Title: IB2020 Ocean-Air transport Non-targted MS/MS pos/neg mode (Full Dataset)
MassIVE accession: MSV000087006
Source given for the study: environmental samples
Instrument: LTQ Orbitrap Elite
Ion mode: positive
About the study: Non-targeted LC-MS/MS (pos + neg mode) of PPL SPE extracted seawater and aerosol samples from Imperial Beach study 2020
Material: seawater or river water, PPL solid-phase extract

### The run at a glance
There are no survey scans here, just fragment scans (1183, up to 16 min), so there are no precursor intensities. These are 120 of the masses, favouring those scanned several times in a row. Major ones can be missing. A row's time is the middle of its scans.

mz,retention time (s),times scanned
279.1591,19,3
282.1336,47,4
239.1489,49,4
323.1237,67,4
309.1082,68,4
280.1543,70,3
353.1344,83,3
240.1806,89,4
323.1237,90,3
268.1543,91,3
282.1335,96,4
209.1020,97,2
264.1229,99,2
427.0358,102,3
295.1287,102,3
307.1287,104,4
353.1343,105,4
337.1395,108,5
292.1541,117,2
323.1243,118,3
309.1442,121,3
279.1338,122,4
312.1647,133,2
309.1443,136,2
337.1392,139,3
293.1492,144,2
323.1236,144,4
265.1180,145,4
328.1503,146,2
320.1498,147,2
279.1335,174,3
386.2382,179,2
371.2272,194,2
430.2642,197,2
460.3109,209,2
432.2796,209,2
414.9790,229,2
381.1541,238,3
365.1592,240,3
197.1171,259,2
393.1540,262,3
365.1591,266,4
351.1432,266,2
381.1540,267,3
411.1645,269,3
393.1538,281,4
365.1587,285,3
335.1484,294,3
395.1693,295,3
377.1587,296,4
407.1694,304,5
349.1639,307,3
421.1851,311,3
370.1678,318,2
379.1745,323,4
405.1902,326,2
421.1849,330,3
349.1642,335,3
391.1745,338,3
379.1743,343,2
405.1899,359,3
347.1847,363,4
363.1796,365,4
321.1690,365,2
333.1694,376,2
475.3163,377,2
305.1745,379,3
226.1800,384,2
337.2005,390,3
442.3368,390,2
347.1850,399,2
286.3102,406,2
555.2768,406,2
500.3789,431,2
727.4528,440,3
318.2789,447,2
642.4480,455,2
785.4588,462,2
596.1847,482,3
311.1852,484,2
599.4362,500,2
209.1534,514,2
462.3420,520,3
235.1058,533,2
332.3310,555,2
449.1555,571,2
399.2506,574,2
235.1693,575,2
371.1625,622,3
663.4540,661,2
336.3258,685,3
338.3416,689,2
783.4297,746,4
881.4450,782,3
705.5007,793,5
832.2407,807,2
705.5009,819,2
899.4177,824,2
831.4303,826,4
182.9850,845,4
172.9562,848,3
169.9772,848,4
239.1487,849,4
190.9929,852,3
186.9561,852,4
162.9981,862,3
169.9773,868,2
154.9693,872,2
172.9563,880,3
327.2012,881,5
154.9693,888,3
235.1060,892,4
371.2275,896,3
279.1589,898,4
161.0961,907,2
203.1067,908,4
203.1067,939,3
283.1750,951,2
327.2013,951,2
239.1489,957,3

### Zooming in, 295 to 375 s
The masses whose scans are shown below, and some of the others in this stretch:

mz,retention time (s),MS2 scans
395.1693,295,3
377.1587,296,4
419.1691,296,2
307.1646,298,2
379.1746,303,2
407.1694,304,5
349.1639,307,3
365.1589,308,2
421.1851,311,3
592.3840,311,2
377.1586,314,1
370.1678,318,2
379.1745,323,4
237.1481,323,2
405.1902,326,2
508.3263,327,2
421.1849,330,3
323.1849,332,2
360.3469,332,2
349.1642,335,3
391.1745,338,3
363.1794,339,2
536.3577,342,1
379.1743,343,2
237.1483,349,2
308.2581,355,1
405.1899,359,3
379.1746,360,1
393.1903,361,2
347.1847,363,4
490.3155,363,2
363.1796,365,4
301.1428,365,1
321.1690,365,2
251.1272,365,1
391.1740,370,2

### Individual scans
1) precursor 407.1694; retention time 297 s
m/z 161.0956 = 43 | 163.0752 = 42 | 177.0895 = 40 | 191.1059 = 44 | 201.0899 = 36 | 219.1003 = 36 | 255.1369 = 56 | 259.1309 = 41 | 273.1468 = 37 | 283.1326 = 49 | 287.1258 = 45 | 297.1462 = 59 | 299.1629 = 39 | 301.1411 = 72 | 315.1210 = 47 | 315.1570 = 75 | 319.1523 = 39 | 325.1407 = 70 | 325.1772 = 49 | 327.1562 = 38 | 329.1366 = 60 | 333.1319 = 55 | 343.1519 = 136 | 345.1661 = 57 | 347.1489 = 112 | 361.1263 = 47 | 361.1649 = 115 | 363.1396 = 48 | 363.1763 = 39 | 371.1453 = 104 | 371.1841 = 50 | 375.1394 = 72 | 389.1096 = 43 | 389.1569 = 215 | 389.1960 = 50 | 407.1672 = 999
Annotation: Ion C21H27O8+, likely [M+H]+ of C21H26O8; structure open.
Fragment ions: m/z 161.0956 C11H13O+; m/z 163.0752 C10H11O2+; m/z 177.0895 C11H13O2+; m/z 191.1059 C12H15O2+; m/z 201.0899 C13H13O2+; m/z 219.1003 C13H15O3+; m/z 255.1369 C17H19O2+; m/z 259.1309 C16H19O3+; m/z 273.1468 C17H21O3+; m/z 283.1326 C18H19O3+; m/z 287.1258 C17H19O4+; m/z 297.1462 C19H21O3+; m/z 299.1629 C19H23O3+; m/z 301.1411 C18H21O4+; m/z 315.1210 C18H19O5+ (loss of C3H8O3); m/z 315.1570 C19H23O4+ (loss of C2H4O4); m/z 319.1523 C18H23O5+ (loss of C3H4O3); m/z 329.1366 C19H21O5+ (loss of C2H6O3); m/z 333.1319 C18H21O6+ (loss of C3H6O2); m/z 343.1519 C20H23O5+ (loss of CH2O2 + H2O); m/z 361.1263 C19H21O7+ (loss of C2H6O); m/z 389.1569 C21H25O7+ (loss of H2O); m/z 407.1672 C21H27O8+ (precursor)

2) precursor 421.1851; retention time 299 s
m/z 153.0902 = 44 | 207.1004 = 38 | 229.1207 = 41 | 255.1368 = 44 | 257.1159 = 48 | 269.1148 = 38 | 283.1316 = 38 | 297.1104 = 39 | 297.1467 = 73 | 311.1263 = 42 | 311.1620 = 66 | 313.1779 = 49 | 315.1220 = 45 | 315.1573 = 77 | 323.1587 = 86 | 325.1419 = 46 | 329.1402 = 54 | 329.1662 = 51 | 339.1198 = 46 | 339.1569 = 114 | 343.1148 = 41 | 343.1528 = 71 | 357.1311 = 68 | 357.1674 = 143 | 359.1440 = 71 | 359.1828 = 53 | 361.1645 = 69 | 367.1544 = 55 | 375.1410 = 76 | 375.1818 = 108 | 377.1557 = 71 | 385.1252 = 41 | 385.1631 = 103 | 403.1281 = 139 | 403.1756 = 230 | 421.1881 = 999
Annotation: Precursor loses 2 H2O to 385.1631, C2H6O to 375.1410, CH2O2 + H2O to 357.1674. No confident formula. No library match.

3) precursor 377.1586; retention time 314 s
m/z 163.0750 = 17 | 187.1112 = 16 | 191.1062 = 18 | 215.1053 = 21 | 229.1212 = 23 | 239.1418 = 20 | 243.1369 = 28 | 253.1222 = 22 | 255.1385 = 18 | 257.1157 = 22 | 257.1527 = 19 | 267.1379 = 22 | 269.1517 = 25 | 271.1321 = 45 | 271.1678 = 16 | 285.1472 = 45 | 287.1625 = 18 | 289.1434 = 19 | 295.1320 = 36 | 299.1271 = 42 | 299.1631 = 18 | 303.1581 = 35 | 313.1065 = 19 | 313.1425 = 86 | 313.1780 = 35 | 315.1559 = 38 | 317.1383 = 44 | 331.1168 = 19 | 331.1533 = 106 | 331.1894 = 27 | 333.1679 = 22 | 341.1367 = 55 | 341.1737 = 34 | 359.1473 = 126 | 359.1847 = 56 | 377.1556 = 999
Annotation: The ion is C20H25O7+.
Fragment ions: m/z 163.0750 C10H11O2+; m/z 187.1112 C13H15O+; m/z 191.1062 C12H15O2+; m/z 215.1053 C14H15O2+; m/z 229.1212 C15H17O2+; m/z 239.1418 C17H19O+; m/z 243.1369 C16H19O2+; m/z 257.1157 C16H17O3+; m/z 257.1527 C17H21O2+; m/z 269.1517 C18H21O2+; m/z 271.1321 C17H19O3+; m/z 271.1678 C18H23O2+; m/z 285.1472 C18H21O3+ (loss of C2H4O4); m/z 287.1625 C18H23O3+ (loss of C2H2O4); m/z 295.1320 C19H19O3+; m/z 299.1271 C18H19O4+ (loss of C2H6O3); m/z 299.1631 C19H23O3+ (loss of CH2O4); m/z 303.1581 C18H23O4+ (loss of C2H2O3); m/z 313.1065 C18H17O5+; m/z 313.1425 C19H21O4+ (loss of CH2O2 + H2O); m/z 331.1168 C18H19O6+ (loss of C2H6O); m/z 331.1533 C19H23O5+ (loss of CH2O2); m/z 333.1679 C19H25O5+ (loss of CO2); m/z 341.1367 C20H21O5+ (loss of 2 H2O); m/z 359.1473 C20H23O6+ (loss of H2O); m/z 377.1556 C20H25O7+ (precursor)

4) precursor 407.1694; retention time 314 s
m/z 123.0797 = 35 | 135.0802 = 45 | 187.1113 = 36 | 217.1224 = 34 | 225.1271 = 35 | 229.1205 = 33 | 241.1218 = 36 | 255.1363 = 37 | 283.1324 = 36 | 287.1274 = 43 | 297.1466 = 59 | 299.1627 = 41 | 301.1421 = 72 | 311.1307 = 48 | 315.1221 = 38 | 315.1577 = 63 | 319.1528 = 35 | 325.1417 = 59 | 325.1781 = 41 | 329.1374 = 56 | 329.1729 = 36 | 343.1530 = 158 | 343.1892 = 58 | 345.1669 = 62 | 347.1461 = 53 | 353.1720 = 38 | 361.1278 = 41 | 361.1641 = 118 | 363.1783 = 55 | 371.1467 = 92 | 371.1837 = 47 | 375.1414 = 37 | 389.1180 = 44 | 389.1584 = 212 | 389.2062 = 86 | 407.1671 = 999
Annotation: Ion C21H27O8+, likely [M+H]+ of C21H26O8; structure open.
Fragment ions: m/z 123.0797 C8H11O+; m/z 135.0802 C9H11O+; m/z 187.1113 C13H15O+; m/z 225.1271 C16H17O+; m/z 229.1205 C15H17O2+; m/z 241.1218 C16H17O2+; m/z 255.1363 C17H19O2+; m/z 283.1324 C18H19O3+; m/z 287.1274 C17H19O4+; m/z 297.1466 C19H21O3+; m/z 299.1627 C19H23O3+; m/z 301.1421 C18H21O4+; m/z 315.1221 C18H19O5+ (loss of C3H8O3); m/z 315.1577 C19H23O4+ (loss of C2H4O4); m/z 319.1528 C18H23O5+ (loss of C3H4O3); m/z 325.1417 C20H21O4+; m/z 329.1374 C19H21O5+ (loss of C2H6O3); m/z 329.1729 C20H25O4+ (loss of CH2O4); m/z 343.1530 C20H23O5+ (loss of CH2O2 + H2O); m/z 345.1669 C20H25O5+ (loss of CH2O3); m/z 347.1461 C19H23O6+ (loss of C2H4O2); m/z 361.1278 C19H21O7+ (loss of C2H6O); m/z 361.1641 C20H25O6+ (loss of CH2O2); m/z 363.1783 C20H27O6+ (loss of CO2); m/z 371.1467 C21H23O6+ (loss of 2 H2O); m/z 375.1414 C20H23O7+ (loss of CH4O); m/z 389.1584 C21H25O7+ (loss of H2O); m/z 407.1671 C21H27O8+ (precursor)

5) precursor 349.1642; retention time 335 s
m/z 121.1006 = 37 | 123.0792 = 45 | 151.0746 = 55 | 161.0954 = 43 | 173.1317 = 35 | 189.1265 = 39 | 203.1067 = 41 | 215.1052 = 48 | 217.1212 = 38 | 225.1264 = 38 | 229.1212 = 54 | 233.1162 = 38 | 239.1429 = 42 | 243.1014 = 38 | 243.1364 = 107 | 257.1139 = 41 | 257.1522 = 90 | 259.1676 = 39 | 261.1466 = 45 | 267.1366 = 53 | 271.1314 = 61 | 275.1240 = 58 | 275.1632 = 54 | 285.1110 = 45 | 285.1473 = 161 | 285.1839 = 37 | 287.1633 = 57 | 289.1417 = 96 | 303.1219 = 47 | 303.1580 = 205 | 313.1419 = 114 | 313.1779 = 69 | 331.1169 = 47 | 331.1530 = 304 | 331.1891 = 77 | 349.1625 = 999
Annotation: Ion C19H25O6+, likely [M+H]+ of C19H24O6; structure open.
Fragment ions: m/z 121.1006 C9H13+; m/z 123.0792 C8H11O+; m/z 151.0746 C9H11O2+; m/z 161.0954 C11H13O+; m/z 173.1317 C13H17+; m/z 189.1265 C13H17O+; m/z 215.1052 C14H15O2+; m/z 217.1212 C14H17O2+; m/z 225.1264 C16H17O+; m/z 229.1212 C15H17O2+; m/z 233.1162 C14H17O3+; m/z 239.1429 C17H19O+; m/z 243.1014 C15H15O3+; m/z 243.1364 C16H19O2+; m/z 257.1522 C17H21O2+ (loss of C2H4O4); m/z 259.1676 C17H23O2+ (loss of C2H2O4); m/z 261.1466 C16H21O3+ (loss of C3H4O3); m/z 267.1366 C18H19O2+; m/z 271.1314 C17H19O3+ (loss of C2H6O3); m/z 275.1632 C17H23O3+ (loss of C2H2O3); m/z 285.1110 C17H17O4+; m/z 285.1473 C18H21O3+ (loss of CH2O2 + H2O); m/z 287.1633 C18H23O3+ (loss of CH2O3); m/z 289.1417 C17H21O4+ (loss of C2H4O2); m/z 303.1219 C17H19O5+ (loss of C2H6O); m/z 303.1580 C18H23O4+ (loss of CH2O2); m/z 313.1419 C19H21O4+ (loss of 2 H2O); m/z 331.1530 C19H23O5+ (loss of H2O); m/z 349.1625 C19H25O6+ (precursor)

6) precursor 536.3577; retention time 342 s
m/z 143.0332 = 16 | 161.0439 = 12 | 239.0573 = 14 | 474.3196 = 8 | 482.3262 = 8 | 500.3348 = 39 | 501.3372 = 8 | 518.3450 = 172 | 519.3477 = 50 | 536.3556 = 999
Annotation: Ion formula probably C30H50NO7+.
Structure candidates for C30H49NO7 [M+H]+, most likely first: CNCCC(C)C(C)C(O)C1OC2CC3(O)C4=CC(=O)C5CC(O)C(O)CC5(C)C4CCC3(C)C2C1(C)O, p=10%; none of these, p=90%
Fragment ions: m/z 143.0332 C6H7O4+; m/z 161.0439 C6H9O5+; m/z 474.3196 C28H44NO5+ (loss of C2H6O2); m/z 500.3348 C30H46NO5+ (loss of 2 H2O); m/z 518.3450 C30H48NO6+ (loss of H2O); m/z 536.3556 C30H50NO7+ (precursor)

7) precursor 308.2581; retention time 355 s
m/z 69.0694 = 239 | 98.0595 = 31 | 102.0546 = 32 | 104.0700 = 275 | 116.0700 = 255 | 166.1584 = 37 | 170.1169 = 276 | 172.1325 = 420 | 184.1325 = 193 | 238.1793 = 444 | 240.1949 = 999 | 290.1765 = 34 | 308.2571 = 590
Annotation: The ion is C19H34NO2+.
Fragment ions: m/z 69.0694 C5H9+; m/z 104.0700 C4H10NO2+; m/z 116.0700 C5H10NO2+; m/z 170.1169 C9H16NO2+; m/z 172.1325 C9H18NO2+; m/z 184.1325 C10H18NO2+; m/z 238.1793 C14H24NO2+ (loss of C5H10); m/z 240.1949 C14H26NO2+ (loss of C5H8); m/z 308.2571 C19H34NO2+ (precursor)

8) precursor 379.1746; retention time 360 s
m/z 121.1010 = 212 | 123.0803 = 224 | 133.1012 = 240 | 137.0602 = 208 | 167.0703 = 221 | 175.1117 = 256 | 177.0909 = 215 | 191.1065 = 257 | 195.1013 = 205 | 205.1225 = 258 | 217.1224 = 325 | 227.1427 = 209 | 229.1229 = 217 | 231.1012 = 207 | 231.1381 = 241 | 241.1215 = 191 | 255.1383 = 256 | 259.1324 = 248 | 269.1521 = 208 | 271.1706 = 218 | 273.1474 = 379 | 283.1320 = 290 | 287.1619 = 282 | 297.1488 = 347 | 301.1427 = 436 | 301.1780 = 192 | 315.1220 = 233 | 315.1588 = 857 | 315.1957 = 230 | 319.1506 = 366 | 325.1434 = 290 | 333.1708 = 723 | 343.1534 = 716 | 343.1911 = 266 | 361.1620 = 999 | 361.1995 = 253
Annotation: Precursor loses H2O to 361.1620. Small ions: 123.0803 C8H11O+, 121.1010 C9H13+. No confident formula. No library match.

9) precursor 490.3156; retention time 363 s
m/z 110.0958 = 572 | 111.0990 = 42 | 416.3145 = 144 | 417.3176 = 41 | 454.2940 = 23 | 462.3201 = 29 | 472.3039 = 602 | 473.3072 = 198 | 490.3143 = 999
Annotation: Ion formula probably C28H44NO6+.
Structure candidates for C28H43NO6 [M+H]+, most likely first: Borrelidin, CC1CC(C)CC(C)C(O)C(C#N)=CC=CCC(C2CCCC2C(=O)O)OC(=O)CC(O)C(C)C1, p=18%; none of these, p=82%
Fragment ions: m/z 110.0958 C7H12N+; m/z 416.3145 C26H42NO3+ (loss of C2H2O3); m/z 462.3201 C27H44NO5+ (loss of CO); m/z 472.3039 C28H42NO5+ (loss of H2O); m/z 490.3143 C28H44NO6+ (precursor)

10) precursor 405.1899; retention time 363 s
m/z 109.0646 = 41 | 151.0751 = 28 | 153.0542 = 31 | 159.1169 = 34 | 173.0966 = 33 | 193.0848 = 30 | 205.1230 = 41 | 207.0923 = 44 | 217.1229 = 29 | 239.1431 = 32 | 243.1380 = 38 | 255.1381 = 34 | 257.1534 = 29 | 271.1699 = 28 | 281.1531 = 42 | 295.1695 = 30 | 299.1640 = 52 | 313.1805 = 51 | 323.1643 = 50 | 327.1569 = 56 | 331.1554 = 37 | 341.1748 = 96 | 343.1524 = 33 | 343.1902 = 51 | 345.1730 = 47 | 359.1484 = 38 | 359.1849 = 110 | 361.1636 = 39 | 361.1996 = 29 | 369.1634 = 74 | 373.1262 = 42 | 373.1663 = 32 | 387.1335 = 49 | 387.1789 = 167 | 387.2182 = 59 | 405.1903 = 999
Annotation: The ion is C22H29O7+.

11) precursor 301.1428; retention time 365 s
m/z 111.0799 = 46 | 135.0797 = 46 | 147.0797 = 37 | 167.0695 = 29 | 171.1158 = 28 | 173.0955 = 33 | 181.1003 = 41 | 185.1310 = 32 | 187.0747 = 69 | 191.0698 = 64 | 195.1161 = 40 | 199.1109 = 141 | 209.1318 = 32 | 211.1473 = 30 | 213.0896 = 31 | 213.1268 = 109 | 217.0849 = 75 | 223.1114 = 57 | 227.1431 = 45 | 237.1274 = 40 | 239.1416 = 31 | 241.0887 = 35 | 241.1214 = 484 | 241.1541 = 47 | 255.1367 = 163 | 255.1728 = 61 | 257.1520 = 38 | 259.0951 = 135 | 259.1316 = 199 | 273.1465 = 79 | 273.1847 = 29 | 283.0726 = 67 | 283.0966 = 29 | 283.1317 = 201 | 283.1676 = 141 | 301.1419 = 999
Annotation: The ion is C18H21O4+.
Fragment ions: m/z 111.0799 C7H11O+; m/z 135.0797 C9H11O+; m/z 147.0797 C10H11O+; m/z 167.0695 C9H11O3+; m/z 171.1158 C13H15+; m/z 173.0955 C12H13O+; m/z 181.1003 C14H13+; m/z 185.1310 C14H17+; m/z 187.0747 C12H11O2+; m/z 191.0698 C11H11O3+; m/z 195.1161 C15H15+; m/z 199.1109 C14H15O+; m/z 209.1318 C16H17+ (loss of C2H4O4); m/z 211.1473 C16H19+ (loss of C2H2O4); m/z 213.0896 C14H13O2+ (loss of C4H8O2); m/z 213.1268 C15H17O+ (loss of C3H4O3); m/z 217.0849 C13H13O3+ (loss of C5H8O); m/z 223.1114 C16H15O+ (loss of C2H6O3); m/z 239.1416 C17H19O+ (loss of CH2O3); m/z 241.1214 C16H17O2+ (loss of C2H4O2); m/z 255.1367 C17H19O2+ (loss of CH2O2); m/z 257.1520 C17H21O2+ (loss of CO2); m/z 259.0951 C15H15O4+ (loss of C3H6); m/z 259.1316 C16H19O3+ (loss of C2H2O); m/z 273.1465 C17H21O3+ (loss of CO); m/z 283.1317 C18H19O3+ (loss of H2O); m/z 301.1419 C18H21O4+ (precursor)

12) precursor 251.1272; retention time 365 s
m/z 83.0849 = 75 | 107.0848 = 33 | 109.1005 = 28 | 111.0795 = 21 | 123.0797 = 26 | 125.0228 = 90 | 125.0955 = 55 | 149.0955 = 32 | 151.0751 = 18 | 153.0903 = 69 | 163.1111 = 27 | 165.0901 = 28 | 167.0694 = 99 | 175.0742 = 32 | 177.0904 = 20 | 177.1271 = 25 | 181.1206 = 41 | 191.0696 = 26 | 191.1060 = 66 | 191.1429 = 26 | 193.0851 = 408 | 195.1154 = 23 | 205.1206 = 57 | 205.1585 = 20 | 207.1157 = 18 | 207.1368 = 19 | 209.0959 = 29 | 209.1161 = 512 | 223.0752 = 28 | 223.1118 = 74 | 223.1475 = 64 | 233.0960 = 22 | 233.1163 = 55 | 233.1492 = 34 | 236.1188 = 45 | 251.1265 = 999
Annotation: The ion is C14H19O4+.
Fragment ions: m/z 83.0849 C6H11+; m/z 107.0848 C8H11+; m/z 109.1005 C8H13+; m/z 111.0795 C7H11O+; m/z 123.0797 C8H11O+; m/z 125.0228 C6H5O3+; m/z 125.0955 C8H13O+; m/z 149.0955 C10H13O+; m/z 153.0903 C9H13O2+ (loss of C5H6O2); m/z 163.1111 C11H15O+ (loss of C3H4O3); m/z 165.0901 C10H13O2+ (loss of C4H6O2); m/z 167.0694 C9H11O3+ (loss of C5H8O); m/z 175.0742 C11H11O2+ (loss of C3H8O2); m/z 177.1271 C12H17O+ (loss of C2H2O3); m/z 181.1206 C11H17O2+ (loss of C3H2O2); m/z 191.0696 C11H11O3+ (loss of C3H8O); m/z 191.1060 C12H15O2+ (loss of C2H4O2); m/z 193.0851 C11H13O3+ (loss of C3H6O); m/z 205.1206 C13H17O2+ (loss of CH2O2); m/z 209.1161 C12H17O3+ (loss of C2H2O); m/z 233.1163 C14H17O3+ (loss of H2O); m/z 251.1265 C14H19O4+ (precursor)

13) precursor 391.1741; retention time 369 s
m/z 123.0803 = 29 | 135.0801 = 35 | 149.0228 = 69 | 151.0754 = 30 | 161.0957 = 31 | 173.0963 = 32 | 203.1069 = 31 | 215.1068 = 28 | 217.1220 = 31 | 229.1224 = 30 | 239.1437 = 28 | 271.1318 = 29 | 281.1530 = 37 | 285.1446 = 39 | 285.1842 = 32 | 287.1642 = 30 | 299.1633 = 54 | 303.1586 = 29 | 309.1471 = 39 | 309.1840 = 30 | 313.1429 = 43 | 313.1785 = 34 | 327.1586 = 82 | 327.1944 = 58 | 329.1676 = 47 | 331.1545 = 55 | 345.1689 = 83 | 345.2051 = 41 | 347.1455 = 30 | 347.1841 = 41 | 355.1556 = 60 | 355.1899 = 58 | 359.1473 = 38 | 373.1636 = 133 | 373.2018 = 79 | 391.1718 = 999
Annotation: Ion formula probably C21H27O7+.
Structure candidates for C21H26O7 [M+H]+, most likely first: Salvinorin B, COC(=O)C1CC(O)C(=O)C2C1(C)CCC1C(=O)OC(c3ccoc3)CC12C, p=13%; none of these, p=87%
Fragment ions: m/z 123.0803 C8H11O+; m/z 135.0801 C9H11O+; m/z 149.0228 C8H5O3+; m/z 151.0754 C9H11O2+; m/z 161.0957 C11H13O+; m/z 217.1220 C14H17O2+; m/z 271.1318 C17H19O3+; m/z 281.1530 C19H21O2+; m/z 285.1842 C19H25O2+; m/z 299.1633 C19H23O3+ (loss of C2H4O4); m/z 303.1586 C18H23O4+ (loss of C3H4O3); m/z 309.1471 C20H21O3+; m/z 313.1429 C19H21O4+ (loss of C2H6O3); m/z 313.1785 C20H25O3+ (loss of CH2O4); m/z 327.1586 C20H23O4+ (loss of CH2O2 + H2O); m/z 345.1689 C20H25O5+ (loss of CH2O2); m/z 347.1841 C20H27O5+ (loss of CO2); m/z 359.1473 C20H23O6+ (loss of CH4O); m/z 373.1636 C21H25O6+ (loss of H2O); m/z 391.1718 C21H27O7+ (precursor)

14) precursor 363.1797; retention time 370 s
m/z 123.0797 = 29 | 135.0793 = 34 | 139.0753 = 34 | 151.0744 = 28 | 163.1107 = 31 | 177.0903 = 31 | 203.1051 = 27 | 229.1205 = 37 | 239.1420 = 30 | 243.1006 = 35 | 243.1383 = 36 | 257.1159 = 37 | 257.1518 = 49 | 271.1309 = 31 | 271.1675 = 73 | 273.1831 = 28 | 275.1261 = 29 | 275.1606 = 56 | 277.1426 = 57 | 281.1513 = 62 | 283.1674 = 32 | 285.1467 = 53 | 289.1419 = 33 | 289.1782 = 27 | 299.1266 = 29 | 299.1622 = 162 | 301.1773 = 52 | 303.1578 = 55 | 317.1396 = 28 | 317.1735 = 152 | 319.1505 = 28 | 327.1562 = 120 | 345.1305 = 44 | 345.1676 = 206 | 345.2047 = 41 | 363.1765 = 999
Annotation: Ion C20H27O6+, likely [M+H]+ of C20H26O6; structure open.
Fragment ions: m/z 123.0797 C8H11O+; m/z 135.0793 C9H11O+; m/z 139.0753 C8H11O2+; m/z 151.0744 C9H11O2+; m/z 163.1107 C11H15O+; m/z 177.0903 C11H13O2+; m/z 203.1051 C13H15O2+; m/z 229.1205 C15H17O2+; m/z 239.1420 C17H19O+; m/z 243.1006 C15H15O3+; m/z 257.1159 C16H17O3+; m/z 257.1518 C17H21O2+; m/z 271.1309 C17H19O3+ (loss of C3H8O3); m/z 271.1675 C18H23O2+ (loss of C2H4O4); m/z 273.1831 C18H25O2+ (loss of C2H2O4); m/z 275.1261 C16H19O4+ (loss of C4H8O2); m/z 277.1426 C16H21O4+ (loss of C4H6O2); m/z 281.1513 C19H21O2+; m/z 283.1674 C19H23O2+ (loss of CH4O4); m/z 285.1467 C18H21O3+ (loss of C2H6O3); m/z 289.1419 C17H21O4+ (loss of C3H6O2); m/z 289.1782 C18H25O3+ (loss of C2H2O3); m/z 299.1266 C18H19O4+; m/z 299.1622 C19H23O3+ (loss of CH2O2 + H2O); m/z 301.1773 C19H25O3+ (loss of CH2O3); m/z 303.1578 C18H23O4+ (loss of C2H4O2); m/z 317.1735 C19H25O4+ (loss of CH2O2); m/z 345.1676 C20H25O5+ (loss of H2O); m/z 363.1765 C20H27O6+ (precursor)

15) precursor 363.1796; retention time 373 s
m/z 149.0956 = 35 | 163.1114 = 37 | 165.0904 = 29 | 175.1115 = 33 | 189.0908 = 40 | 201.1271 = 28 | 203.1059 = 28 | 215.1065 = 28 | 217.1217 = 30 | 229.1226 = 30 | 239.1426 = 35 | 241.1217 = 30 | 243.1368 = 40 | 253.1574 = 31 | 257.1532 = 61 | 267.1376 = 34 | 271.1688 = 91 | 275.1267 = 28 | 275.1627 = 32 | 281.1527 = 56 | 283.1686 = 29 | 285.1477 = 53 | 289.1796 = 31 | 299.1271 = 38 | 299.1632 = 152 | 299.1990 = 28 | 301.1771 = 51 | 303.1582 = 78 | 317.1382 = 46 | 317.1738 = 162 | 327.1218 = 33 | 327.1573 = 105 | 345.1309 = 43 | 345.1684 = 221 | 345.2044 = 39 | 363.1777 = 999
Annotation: Ion C20H27O6+, likely [M+H]+ of C20H26O6; structure open.
Fragment ions: m/z 149.0956 C10H13O+; m/z 163.1114 C11H15O+; m/z 165.0904 C10H13O2+; m/z 175.1115 C12H15O+; m/z 189.0908 C12H13O2+; m/z 201.1271 C14H17O+; m/z 203.1059 C13H15O2+; m/z 215.1065 C14H15O2+; m/z 217.1217 C14H17O2+; m/z 239.1426 C17H19O+; m/z 241.1217 C16H17O2+; m/z 243.1368 C16H19O2+; m/z 253.1574 C18H21O+; m/z 257.1532 C17H21O2+; m/z 267.1376 C18H19O2+; m/z 271.1688 C18H23O2+ (loss of C2H4O4); m/z 275.1267 C16H19O4+ (loss of C4H8O2); m/z 275.1627 C17H23O3+ (loss of C3H4O3); m/z 281.1527 C19H21O2+; m/z 283.1686 C19H23O2+ (loss of CH4O4); m/z 285.1477 C18H21O3+ (loss of C2H6O3); m/z 299.1271 C18H19O4+; m/z 299.1632 C19H23O3+ (loss of CH2O2 + H2O); m/z 303.1582 C18H23O4+ (loss of C2H4O2); m/z 317.1738 C19H25O4+ (loss of CH2O2); m/z 327.1573 C20H23O4+ (loss of 2 H2O); m/z 345.1684 C20H25O5+ (loss of H2O); m/z 363.1777 C20H27O6+ (precursor)

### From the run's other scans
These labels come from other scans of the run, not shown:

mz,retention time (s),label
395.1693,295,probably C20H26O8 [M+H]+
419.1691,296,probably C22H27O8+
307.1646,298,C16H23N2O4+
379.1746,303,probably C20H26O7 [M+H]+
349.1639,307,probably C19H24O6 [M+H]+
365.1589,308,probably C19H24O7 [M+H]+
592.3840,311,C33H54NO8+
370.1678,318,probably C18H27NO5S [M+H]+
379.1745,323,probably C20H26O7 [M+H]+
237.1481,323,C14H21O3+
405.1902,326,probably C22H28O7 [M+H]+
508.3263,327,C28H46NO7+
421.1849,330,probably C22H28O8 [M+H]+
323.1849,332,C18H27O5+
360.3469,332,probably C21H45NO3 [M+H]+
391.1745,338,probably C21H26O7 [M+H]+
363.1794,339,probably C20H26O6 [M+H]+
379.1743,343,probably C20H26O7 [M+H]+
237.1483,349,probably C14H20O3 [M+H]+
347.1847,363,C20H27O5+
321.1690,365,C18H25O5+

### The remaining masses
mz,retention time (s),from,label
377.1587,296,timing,probably [M+H-H2O]+ of the molecule that gives 395.1693 (C20H26O8)
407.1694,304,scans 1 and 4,probably C21H26O8 [M+H]+
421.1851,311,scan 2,not assigned
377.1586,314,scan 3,C20H25O7+
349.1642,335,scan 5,probably C19H24O6 [M+H]+
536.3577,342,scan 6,tentatively C30H50NO7+
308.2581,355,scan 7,C19H34NO2+
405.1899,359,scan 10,probably C22H29O7+
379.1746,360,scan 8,not assigned
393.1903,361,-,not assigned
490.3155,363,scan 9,tentatively C28H44NO6+
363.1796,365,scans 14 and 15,probably C20H26O6 [M+H]+
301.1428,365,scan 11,C18H21O4+
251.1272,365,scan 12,C14H19O4+
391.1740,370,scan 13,tentatively C21H27O7+

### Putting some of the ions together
- At 295 s, 2 masses probably come from one molecule, C20H26O8: 395.1693 [M+H]+ and 377.1587 [M+H-H2O]+.